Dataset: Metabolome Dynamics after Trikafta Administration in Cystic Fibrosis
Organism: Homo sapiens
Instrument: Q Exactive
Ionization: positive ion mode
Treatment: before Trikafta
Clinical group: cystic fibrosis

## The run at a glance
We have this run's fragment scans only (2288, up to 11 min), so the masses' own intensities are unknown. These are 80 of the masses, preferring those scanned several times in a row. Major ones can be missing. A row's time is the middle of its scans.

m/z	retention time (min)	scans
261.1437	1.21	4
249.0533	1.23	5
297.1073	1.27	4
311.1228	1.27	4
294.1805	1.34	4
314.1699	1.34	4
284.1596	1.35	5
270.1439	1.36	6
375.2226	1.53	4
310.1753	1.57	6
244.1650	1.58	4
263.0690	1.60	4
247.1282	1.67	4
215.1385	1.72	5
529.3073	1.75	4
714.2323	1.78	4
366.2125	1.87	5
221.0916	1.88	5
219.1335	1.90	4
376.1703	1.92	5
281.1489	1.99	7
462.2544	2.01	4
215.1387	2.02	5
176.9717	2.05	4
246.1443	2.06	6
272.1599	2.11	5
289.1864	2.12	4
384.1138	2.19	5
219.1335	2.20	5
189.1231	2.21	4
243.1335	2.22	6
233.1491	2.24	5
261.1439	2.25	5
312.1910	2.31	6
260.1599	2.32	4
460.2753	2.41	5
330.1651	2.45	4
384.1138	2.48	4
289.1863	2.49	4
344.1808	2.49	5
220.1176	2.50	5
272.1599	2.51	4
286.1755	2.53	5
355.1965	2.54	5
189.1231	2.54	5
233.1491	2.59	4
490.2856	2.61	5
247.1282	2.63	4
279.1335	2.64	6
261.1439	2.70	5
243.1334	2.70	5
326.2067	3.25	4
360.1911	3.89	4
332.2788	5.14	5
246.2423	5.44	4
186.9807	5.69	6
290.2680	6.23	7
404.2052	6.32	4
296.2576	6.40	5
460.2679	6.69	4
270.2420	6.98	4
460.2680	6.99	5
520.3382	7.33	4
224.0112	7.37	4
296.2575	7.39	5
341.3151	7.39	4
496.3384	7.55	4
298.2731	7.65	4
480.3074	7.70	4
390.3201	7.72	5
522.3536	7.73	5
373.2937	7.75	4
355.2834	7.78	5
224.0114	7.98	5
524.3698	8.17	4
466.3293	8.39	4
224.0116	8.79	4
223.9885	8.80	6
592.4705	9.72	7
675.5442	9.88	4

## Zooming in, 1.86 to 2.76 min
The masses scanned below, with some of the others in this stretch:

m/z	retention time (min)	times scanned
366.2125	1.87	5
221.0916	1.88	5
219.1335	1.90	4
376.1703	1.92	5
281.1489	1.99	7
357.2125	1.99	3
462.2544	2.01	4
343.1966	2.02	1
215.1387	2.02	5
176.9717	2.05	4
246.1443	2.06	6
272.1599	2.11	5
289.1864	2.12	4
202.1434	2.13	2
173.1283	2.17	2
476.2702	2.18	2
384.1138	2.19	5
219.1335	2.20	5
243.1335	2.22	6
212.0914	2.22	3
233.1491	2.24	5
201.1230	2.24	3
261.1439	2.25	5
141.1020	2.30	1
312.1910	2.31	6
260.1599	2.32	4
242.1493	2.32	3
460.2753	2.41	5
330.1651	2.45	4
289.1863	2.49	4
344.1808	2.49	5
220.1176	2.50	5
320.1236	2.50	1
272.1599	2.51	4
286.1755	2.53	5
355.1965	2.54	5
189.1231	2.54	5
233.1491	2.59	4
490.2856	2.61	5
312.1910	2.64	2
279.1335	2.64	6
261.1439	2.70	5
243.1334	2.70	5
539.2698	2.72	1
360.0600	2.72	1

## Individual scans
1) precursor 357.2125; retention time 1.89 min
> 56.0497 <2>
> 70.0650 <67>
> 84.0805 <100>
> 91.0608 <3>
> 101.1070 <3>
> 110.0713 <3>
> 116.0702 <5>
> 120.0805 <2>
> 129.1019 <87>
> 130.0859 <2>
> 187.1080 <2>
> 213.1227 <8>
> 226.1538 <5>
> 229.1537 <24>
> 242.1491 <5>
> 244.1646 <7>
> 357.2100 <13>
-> C16H29N4O5+; most likely C16H28N4O5 as [M+H]+. No structure assigned.
Chance of each structure for C16H28N4O5 [M+H]+: 18% CC(=O)NC(C)C(=O)NC(CCCCN)C(=O)N1CCCC1C(=O)O (in silico) | 82% not listed
Peak formulas, by exact mass: 357.2100 C16H29N4O5+ (precursor) | 244.1646 C11H22N3O3+ (C5H7NO2 lost) | 242.1491 C11H20N3O3+ (C5H9NO2 lost) | 229.1537 C11H21N2O3+ (C5H8N2O2 lost) | 226.1538 C11H20N3O2+ (C5H9NO3 lost) | 213.1227 C10H17N2O3+ (C6H12N2O2 lost) | 129.1019 C6H13N2O+ | 116.0702 C5H10NO2+ | 84.0805 C5H10N+ | 70.0650 C4H8N+

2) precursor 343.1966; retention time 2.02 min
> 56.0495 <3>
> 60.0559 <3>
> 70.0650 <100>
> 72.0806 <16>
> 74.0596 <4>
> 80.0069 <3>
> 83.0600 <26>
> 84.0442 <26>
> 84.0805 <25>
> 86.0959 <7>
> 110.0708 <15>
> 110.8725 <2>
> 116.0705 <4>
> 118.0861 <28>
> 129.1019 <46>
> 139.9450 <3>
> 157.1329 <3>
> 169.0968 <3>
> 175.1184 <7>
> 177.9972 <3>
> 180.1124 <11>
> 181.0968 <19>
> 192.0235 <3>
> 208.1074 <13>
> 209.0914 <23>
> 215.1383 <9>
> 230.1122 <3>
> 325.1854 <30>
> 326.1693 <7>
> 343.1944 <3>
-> Tentative composition C15H27N4O5+. Another ion of the same compound would help confirm this.
Peak formulas, by exact mass: 343.1944 C15H27N4O5+ (precursor) | 326.1693 C15H24N3O5+ (NH3 lost) | 325.1854 C15H25N4O4+ (H2O lost) | 215.1383 C10H19N2O3+ (C5H8N2O2 lost) | 209.0914 C10H13N2O3+ (C5H14N2O2 lost) | 208.1074 C10H14N3O2+ (C5H13NO3 lost) | 181.0968 C9H13N2O2+ (C6H14N2O3 lost) | 180.1124 C9H14N3O+ (C6H13NO4 lost) | 175.1184 C6H15N4O2+ (C9H12O3 lost) | 129.1019 C6H13N2O+ | 118.0861 C5H12NO2+ | 116.0705 C5H10NO2+ | 110.0708 C5H8N3+ | 86.0959 C5H12N+ | 84.0805 C5H10N+ | 84.0442 C4H6NO+ | 83.0600 C4H7N2+ | 72.0806 C4H10N+ | 70.0650 C4H8N+

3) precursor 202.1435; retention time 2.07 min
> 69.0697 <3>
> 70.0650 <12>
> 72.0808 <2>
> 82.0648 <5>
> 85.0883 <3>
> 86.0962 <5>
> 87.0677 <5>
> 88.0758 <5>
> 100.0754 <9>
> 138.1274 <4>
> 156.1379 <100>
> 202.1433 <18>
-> C10H20NO3+; most likely C10H19NO3 as [M+H]+. No structure assigned.
Chance of each structure for C10H19NO3 [M+H]+: 8% CC(=O)C(C)NC(CC(C)C)C(=O)O (in silico) | 7% CCC(C)C(NC(C)C(C)=O)C(=O)O (in silico) | 85% not listed
Peak formulas, by exact mass: 202.1433 C10H20NO3+ (precursor) | 156.1379 C9H18NO+ (CH2O2 lost) | 138.1274 C9H16N+ (CH2O2 + H2O lost) | 100.0754 C5H10NO+ (C5H10O2 lost) | 88.0758 C4H10NO+ (C6H10O2 lost) | 86.0962 C5H12N+ (C5H8O3 lost) | 82.0648 C5H8N+ (C5H12O3 lost) | 70.0650 C4H8N+ (C6H12O3 lost)

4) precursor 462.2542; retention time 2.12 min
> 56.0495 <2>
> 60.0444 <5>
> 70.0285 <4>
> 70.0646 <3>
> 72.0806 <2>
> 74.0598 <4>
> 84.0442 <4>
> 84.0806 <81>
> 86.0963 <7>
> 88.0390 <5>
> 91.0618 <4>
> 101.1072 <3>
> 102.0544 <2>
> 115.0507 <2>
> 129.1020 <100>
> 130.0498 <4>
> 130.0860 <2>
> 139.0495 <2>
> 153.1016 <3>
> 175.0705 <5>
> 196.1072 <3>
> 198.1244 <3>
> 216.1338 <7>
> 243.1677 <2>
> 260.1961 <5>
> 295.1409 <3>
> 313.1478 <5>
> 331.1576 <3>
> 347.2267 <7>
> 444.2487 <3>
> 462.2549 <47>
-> C19H36N5O8+; most likely C19H35N5O8 as [M+H]+. No structure assigned. Class: Polypeptides.
Chance of each structure for C19H35N5O8 [M+H]+: 14% CC(C)CC(NC(=O)C(CCCCN)NC(=O)C(CO)NC(=O)C(N)CC(=O)O)C(=O)O (in silico) | 7% CCC(C)C(NC(=O)C(CCCCN)NC(=O)C(CO)NC(=O)C(N)CC(=O)O)C(=O)O (in silico) | 79% not listed
Peak formulas, by exact mass: 462.2549 C19H36N5O8+ (precursor) | 347.2267 C15H31N4O5+ (C4H5NO3 lost) | 260.1961 C12H26N3O3+ | 216.1338 C9H18N3O3+ | 175.0705 C6H11N2O4+ | 130.0498 C5H8NO3+ | 129.1020 C6H13N2O+ | 88.0390 C3H6NO2+ | 86.0963 C5H12N+ | 84.0806 C5H10N+ | 74.0598 C3H8NO+ | 70.0285 C3H4NO+ | 60.0444 C2H6NO+

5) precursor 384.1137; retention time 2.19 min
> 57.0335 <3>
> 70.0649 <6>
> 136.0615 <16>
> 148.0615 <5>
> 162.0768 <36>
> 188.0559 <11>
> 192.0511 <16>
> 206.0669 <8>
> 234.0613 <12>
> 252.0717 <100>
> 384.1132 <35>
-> Neutral formula C14H17N5O8 ([M+H]+); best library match S-N6-succinyladenosine, SMILES O=C(O)CC(Nc1ncnc2c1ncn2C1OC(CO)C(O)C1O)C(=O)O.
Peak formulas, by exact mass: 384.1132 C14H18N5O8+ (precursor) | 252.0717 C9H10N5O4+ (*n1cnc2c(NC(CC(=O)O)C(=O)O)ncnc21) | 234.0613 C9H8N5O3+ (C5H10O5 lost) | 206.0669 C8H8N5O2+ (C6H10O6 lost) | 192.0511 C7H6N5O2+ (C7H12O6 lost) | 188.0559 C8H6N5O+ (C6H12O7 lost) | 162.0768 C7H8N5+ | 148.0615 C6H6N5+ | 136.0615 C5H6N5+ protonated adenine

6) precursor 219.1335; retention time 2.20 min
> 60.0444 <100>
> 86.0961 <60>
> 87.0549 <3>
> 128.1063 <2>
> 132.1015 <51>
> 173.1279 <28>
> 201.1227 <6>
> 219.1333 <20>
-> Neutral formula C9H18N2O4 ([M+H]+); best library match Serylleucine, SMILES CC(C)CC(NC(=O)C(N)CO)C(=O)O. Regioisomers cannot be ruled out by MS2. Belongs to Organic acids and derivatives > Carboxylic acids and derivatives.
Peak formulas, by exact mass: 219.1333 C9H19N2O4+ (precursor) | 201.1227 C9H17N2O3+ (H2O lost) | 173.1279 C8H17N2O2+ (CH2O2 lost) | 132.1015 C6H14NO2+ (C3H5NO2 lost) | 128.1063 C7H14NO+ (C2H5NO3 lost) | 87.0549 C3H7N2O+ (C6H12O3 lost) | 86.0961 C5H12N+ (C4H7NO4 lost) | 60.0444 C2H6NO+ (C7H13NO3 lost)

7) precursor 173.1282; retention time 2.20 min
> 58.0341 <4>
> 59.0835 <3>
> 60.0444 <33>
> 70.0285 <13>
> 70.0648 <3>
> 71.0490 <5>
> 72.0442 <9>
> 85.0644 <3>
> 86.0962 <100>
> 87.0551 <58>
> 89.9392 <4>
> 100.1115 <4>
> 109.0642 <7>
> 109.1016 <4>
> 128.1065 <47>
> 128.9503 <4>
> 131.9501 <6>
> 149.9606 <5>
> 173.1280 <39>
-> Ion formula C8H17N2O2+; adduct and structure open. Class: Carboxylic acids and derivatives. Possibly formed in the source.
Peak formulas, by exact mass: 173.1280 C8H17N2O2+ (precursor) | 128.1065 C7H14NO+ (CH3NO lost) | 109.0642 C7H9O+ | 100.1115 C6H14N+ (C2H3NO2 lost) | 87.0551 C3H7N2O+ (C5H10O lost) | 86.0962 C5H12N+ (C3H5NO2 lost) | 72.0442 C3H6NO+ (C5H11NO lost) | 71.0490 C4H7O+ (C4H10N2O lost) | 70.0285 C3H4NO+ (C5H13NO lost) | 60.0444 C2H6NO+ (C6H11NO lost)

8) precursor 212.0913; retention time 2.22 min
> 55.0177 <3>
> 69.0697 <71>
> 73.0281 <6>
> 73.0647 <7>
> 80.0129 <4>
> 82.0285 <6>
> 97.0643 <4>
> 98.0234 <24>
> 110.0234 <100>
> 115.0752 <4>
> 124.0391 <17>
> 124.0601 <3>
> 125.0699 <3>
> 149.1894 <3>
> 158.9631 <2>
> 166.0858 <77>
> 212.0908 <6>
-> Ion formula C10H14NO4+; adduct and structure open. Class: Carboxylic acids and derivatives.
Peak formulas, by exact mass: 212.0908 C10H14NO4+ (precursor) | 166.0858 C9H12NO2+ (CH2O2 lost) | 124.0391 C6H6NO2+ (C4H8O2 lost) | 115.0752 C6H11O2+ (C4H3NO2 lost) | 110.0234 C5H4NO2+ (C5H10O2 lost) | 98.0234 C4H4NO2+ (C6H10O2 lost) | 97.0643 C6H9O+ (C4H5NO3 lost) | 82.0285 C4H4NO+ (C6H10O3 lost) | 80.0129 C4H2NO+ (C6H12O3 lost) | 73.0647 C4H9O+ (C6H5NO3 lost) | 73.0281 C3H5O2+ (C7H9NO2 lost) | 69.0697 C5H9+ (C5H5NO4 lost)

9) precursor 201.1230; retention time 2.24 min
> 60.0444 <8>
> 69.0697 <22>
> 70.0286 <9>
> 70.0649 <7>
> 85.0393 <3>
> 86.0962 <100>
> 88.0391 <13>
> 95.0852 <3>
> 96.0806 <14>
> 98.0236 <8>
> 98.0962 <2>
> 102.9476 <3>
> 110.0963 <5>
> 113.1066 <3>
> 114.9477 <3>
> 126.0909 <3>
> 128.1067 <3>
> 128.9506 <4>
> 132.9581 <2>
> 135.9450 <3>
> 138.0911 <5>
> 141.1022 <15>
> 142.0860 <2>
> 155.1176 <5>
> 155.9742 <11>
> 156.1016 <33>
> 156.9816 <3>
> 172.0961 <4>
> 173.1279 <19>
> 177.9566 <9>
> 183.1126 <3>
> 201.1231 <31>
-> Elutes with scan 6, and the two masses fit one molecule, C9H18N2O4, as [M+H]+ there and [M+H-H2O]+ here. So this ion is probably C9H17N2O3+.
Peak formulas, by exact mass: 201.1231 C9H17N2O3+ (precursor) | 173.1279 C8H17N2O2+ (CO lost) | 172.0961 C8H14NO3+ (CH3N lost) | 156.1016 C8H14NO2+ (CH3NO lost) | 155.1176 C8H15N2O+ (CH2O2 lost) | 141.1022 C7H13N2O+ (C2H4O2 lost) | 138.0911 C8H12NO+ (CH5NO2 lost) | 110.0963 C7H12N+ (C2H5NO3 lost) | 98.0236 C4H4NO2+ (C5H13NO lost) | 96.0806 C6H10N+ (C3H7NO3 lost) | 88.0391 C3H6NO2+ (C6H11NO lost) | 86.0962 C5H12N+ (C4H5NO3 lost) | 70.0649 C4H8N+ (C5H9NO3 lost) | 70.0286 C3H4NO+ (C6H13NO2 lost) | 69.0697 C5H9+ (C4H8N2O3 lost) | 60.0444 C2H6NO+ (C7H11NO2 lost)

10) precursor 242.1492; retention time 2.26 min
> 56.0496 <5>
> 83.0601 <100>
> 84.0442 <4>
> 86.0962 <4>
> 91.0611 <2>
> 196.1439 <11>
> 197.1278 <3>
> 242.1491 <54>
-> Ion formula C11H20N3O3+; adduct and structure open. Class: Carboxylic acids and derivatives.
Peak formulas, by exact mass: 242.1491 C11H20N3O3+ (precursor) | 196.1439 C10H18N3O+ (CH2O2 lost) | 86.0962 C5H12N+ (C6H8N2O3 lost) | 83.0601 C4H7N2+ (C7H13NO3 lost) | 56.0496 C3H6N+ (C8H14N2O3 lost)

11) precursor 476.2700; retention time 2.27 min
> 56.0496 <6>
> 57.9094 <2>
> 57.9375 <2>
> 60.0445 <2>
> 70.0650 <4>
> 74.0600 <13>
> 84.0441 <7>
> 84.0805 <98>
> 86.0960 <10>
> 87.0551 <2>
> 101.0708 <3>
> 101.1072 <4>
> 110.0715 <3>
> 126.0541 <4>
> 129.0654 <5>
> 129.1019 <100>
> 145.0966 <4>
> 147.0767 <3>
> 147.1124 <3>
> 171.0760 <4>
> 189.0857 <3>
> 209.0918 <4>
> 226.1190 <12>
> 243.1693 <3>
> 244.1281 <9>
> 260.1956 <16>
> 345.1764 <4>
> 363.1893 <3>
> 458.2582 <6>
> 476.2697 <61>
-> C20H38N5O8+; most likely C20H37N5O8 as [M+H]+. No structure assigned. Class: Polypeptides.
Chance of each structure for C20H37N5O8 [M+H]+: 9% CC(C)CC(NC(=O)C(CCCCN)NC(=O)C(CC(=O)O)NC(=O)C(N)C(C)O)C(=O)O (in silico) | 4% CCC(C)C(NC(=O)C(CCCCN)NC(=O)C(CC(=O)O)NC(=O)C(N)C(C)O)C(=O)O (in silico) | 87% not listed
Peak formulas, by exact mass: 476.2697 C20H38N5O8+ (precursor) | 458.2582 C20H36N5O7+ (H2O lost) | 345.1764 C14H25N4O6+ (C6H13NO2 lost) | 260.1956 C12H26N3O3+ | 244.1281 C10H18N3O4+ | 171.0760 C7H11N2O3+ | 129.1019 C6H13N2O+ | 129.0654 C5H9N2O2+ | 86.0960 C5H12N+ | 84.0805 C5H10N+ | 84.0441 C4H6NO+ | 74.0600 C3H8NO+ | 56.0496 C3H6N+

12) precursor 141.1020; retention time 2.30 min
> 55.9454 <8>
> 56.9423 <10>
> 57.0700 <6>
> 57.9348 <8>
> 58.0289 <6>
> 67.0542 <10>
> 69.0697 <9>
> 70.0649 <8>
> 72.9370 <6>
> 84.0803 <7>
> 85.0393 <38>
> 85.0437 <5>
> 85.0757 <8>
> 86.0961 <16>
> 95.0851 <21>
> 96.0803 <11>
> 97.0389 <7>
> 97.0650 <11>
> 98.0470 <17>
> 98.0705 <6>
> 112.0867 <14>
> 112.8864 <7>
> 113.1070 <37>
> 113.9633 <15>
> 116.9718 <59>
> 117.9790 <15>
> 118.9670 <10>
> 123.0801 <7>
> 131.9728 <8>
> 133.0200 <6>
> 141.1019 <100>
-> C7H13N2O+; most likely C7H12N2O as [M+H]+. No structure assigned.

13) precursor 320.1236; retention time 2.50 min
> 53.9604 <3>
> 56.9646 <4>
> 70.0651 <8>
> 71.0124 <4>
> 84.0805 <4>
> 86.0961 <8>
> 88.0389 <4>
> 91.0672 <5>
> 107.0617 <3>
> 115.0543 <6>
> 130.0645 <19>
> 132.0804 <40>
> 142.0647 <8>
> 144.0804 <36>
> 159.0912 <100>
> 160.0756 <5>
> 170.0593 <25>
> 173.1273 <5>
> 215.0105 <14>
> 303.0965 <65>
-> Likely Tryptophyl-Aspartate, NC(Cc1c[nH]c2ccccc12)C(=O)NC(CC(=O)O)C(=O)O or a close isomer (C15H17N3O5, [M+H]+).
Peak formulas, by exact mass: 303.0965 C15H15N2O5+ (NH3 lost) | 170.0593 C11H8NO+ (C4H10N2O4 lost) | 160.0756 C10H10NO+ (C5H8N2O4 lost) | 159.0912 C10H11N2+ (C5H7NO5 lost) | 144.0804 C10H10N+ (C5H8N2O5 lost) | 142.0647 C10H8N+ (C5H10N2O5 lost) | 132.0804 C9H10N+ (C6H8N2O5 lost) | 130.0645 C9H8N+ (C6H10N2O5 lost) | 115.0543 C9H7+ | 86.0961 C5H12N+ | 70.0651 C4H8N+

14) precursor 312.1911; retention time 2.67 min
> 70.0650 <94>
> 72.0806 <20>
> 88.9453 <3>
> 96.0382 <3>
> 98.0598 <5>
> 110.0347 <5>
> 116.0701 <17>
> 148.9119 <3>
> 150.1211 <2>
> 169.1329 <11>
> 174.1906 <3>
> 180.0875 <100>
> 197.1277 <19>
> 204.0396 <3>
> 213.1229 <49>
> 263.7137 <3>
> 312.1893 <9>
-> Val-pro-pro, CC(C)C(N)C(=O)N1CCCC1C(=O)N1CCCC1C(=O)O or a close isomer (C15H25N3O4, [M+H]+).
Peak formulas, by exact mass: 312.1893 C15H26N3O4+ (precursor) | 213.1229 C10H17N2O3+ (C5H9NO lost) | 197.1277 C10H17N2O2+ (C5H9NO2 lost) | 169.1329 C9H17N2O+ (C6H9NO3 lost) | 116.0701 C5H10NO2+ (C10H16N2O2 lost) | 110.0347 C4H4N3O+ | 98.0598 C5H8NO+ | 72.0806 C4H10N+ | 70.0650 C4H8N+

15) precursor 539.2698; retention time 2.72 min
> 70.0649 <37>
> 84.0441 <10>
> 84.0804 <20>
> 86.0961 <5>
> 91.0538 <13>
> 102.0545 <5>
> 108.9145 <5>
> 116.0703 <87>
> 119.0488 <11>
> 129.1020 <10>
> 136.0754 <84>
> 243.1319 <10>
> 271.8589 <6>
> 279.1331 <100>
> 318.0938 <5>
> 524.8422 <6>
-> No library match. Candidate ion formulas, none certain: C25H39N4O9+ 0.11. Low-mass fragments fit 136.0754 C8H10NO+, 129.1020 C6H13N2O+, 116.0703 C5H10NO2+, 91.0538 C7H7+, 86.0961 C5H12N+, 84.0804 C5H10N+, 84.0441 C4H6NO+, 70.0649 C4H8N+. Often a marker: 136.0754 (tyrosine immonium), 84.0804 (lysine or pipecolate immonium), 70.0649 (proline immonium); isomers are possible.

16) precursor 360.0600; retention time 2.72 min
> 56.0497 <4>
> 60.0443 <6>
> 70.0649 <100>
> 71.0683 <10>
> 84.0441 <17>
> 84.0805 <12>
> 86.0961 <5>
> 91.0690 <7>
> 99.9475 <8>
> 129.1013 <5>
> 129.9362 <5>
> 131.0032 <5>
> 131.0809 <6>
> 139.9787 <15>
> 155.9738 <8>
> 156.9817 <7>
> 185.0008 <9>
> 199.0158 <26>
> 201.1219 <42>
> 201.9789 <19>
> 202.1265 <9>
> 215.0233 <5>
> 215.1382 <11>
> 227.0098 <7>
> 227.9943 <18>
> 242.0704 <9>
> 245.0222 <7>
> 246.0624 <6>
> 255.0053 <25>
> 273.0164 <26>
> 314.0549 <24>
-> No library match. Formula: undetermined. Losses from the precursor: CH2O2 to 314.0549. Low-mass fragments fit 131.0809 C5H11N2O2+, 86.0961 C5H12N+, 84.0805 C5H10N+, 84.0441 C4H6NO+, 70.0649 C4H8N+, 60.0443 C2H6NO+. Often a marker: 84.0441 (glutamate or glutamine fragment), 70.0649 (proline immonium); isomers are possible.

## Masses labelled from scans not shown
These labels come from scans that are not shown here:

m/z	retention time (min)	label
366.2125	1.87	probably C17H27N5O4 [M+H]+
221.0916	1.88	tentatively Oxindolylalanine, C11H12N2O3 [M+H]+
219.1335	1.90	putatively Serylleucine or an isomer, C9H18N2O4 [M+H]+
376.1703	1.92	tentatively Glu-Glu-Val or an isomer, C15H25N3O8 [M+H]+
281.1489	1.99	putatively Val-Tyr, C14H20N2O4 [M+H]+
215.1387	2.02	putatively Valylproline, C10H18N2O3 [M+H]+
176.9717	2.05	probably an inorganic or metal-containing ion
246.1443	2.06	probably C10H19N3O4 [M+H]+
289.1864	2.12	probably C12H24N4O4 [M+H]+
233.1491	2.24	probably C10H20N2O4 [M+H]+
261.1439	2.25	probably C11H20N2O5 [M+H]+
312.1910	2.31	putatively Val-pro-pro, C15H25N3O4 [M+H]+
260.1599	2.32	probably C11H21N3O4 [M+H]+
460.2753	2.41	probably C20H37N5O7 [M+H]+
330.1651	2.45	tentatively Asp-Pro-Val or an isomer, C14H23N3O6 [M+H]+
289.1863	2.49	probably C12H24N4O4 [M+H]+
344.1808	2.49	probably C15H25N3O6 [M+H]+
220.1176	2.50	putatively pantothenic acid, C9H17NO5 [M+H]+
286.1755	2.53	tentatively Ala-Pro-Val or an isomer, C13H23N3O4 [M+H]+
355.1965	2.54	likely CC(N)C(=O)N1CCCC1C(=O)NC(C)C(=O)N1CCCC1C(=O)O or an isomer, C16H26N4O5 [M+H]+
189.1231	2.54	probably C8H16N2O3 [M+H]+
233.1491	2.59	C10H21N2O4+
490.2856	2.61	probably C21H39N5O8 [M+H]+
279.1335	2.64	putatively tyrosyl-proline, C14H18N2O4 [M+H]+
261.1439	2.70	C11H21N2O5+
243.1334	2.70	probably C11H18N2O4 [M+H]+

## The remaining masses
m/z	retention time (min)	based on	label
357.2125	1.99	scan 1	probably C16H28N4O5 [M+H]+
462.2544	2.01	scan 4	probably C19H35N5O8 [M+H]+
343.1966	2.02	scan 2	tentatively C15H27N4O5+
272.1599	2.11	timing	probably [M+H-NH3]+ of the molecule that gives 289.1864 (C12H24N4O4)
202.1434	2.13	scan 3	probably C10H19NO3 [M+H]+
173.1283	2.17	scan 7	C8H17N2O2+
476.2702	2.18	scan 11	probably C20H37N5O8 [M+H]+
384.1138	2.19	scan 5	putatively S-N6-succinyladenosine, C14H17N5O8 [M+H]+
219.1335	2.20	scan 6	putatively Serylleucine or an isomer, C9H18N2O4 [M+H]+
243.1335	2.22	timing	probably [M+H-H2O]+ of the molecule that gives 261.1439 (C11H20N2O5)
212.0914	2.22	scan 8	C10H14NO4+
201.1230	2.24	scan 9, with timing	probably [M+H-H2O]+ of the molecule that gives 219.1335 (putatively Serylleucine or an isomer)
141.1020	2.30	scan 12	probably C7H12N2O [M+H]+
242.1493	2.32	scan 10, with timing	probably [M+H-H2O]+ of the molecule that gives 260.1599 (C11H21N3O4)
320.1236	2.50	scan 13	likely Tryptophyl-Aspartate or an isomer, C15H17N3O5 [M+H]+
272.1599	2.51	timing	probably [M+H-NH3]+ of the molecule that gives 289.1863 (C12H24N4O4)
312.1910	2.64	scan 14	Val-pro-pro or an isomer, C15H25N3O4 [M+H]+
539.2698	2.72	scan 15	not assigned
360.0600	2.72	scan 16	not assigned

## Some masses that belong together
- At 2.12 min, 2 masses probably come from one molecule, C12H24N4O4: 289.1864 [M+H]+ and 272.1599 [M+H-NH3]+.
- At 2.20 min, 2 masses probably come from one molecule, putatively Serylleucine or an isomer (C9H18N2O4): 219.1335 [M+H]+ and 201.1230 [M+H-H2O]+.
- At 2.25 min, 2 masses probably come from one molecule, C11H20N2O5: 261.1439 [M+H]+ and 243.1335 [M+H-H2O]+.
- At 2.32 min, 2 masses probably come from one molecule, C11H21N3O4: 260.1599 [M+H]+ and 242.1493 [M+H-H2O]+.
- At 2.49 min, 2 masses probably come from one molecule, C12H24N4O4: 289.1863 [M+H]+ and 272.1599 [M+H-NH3]+.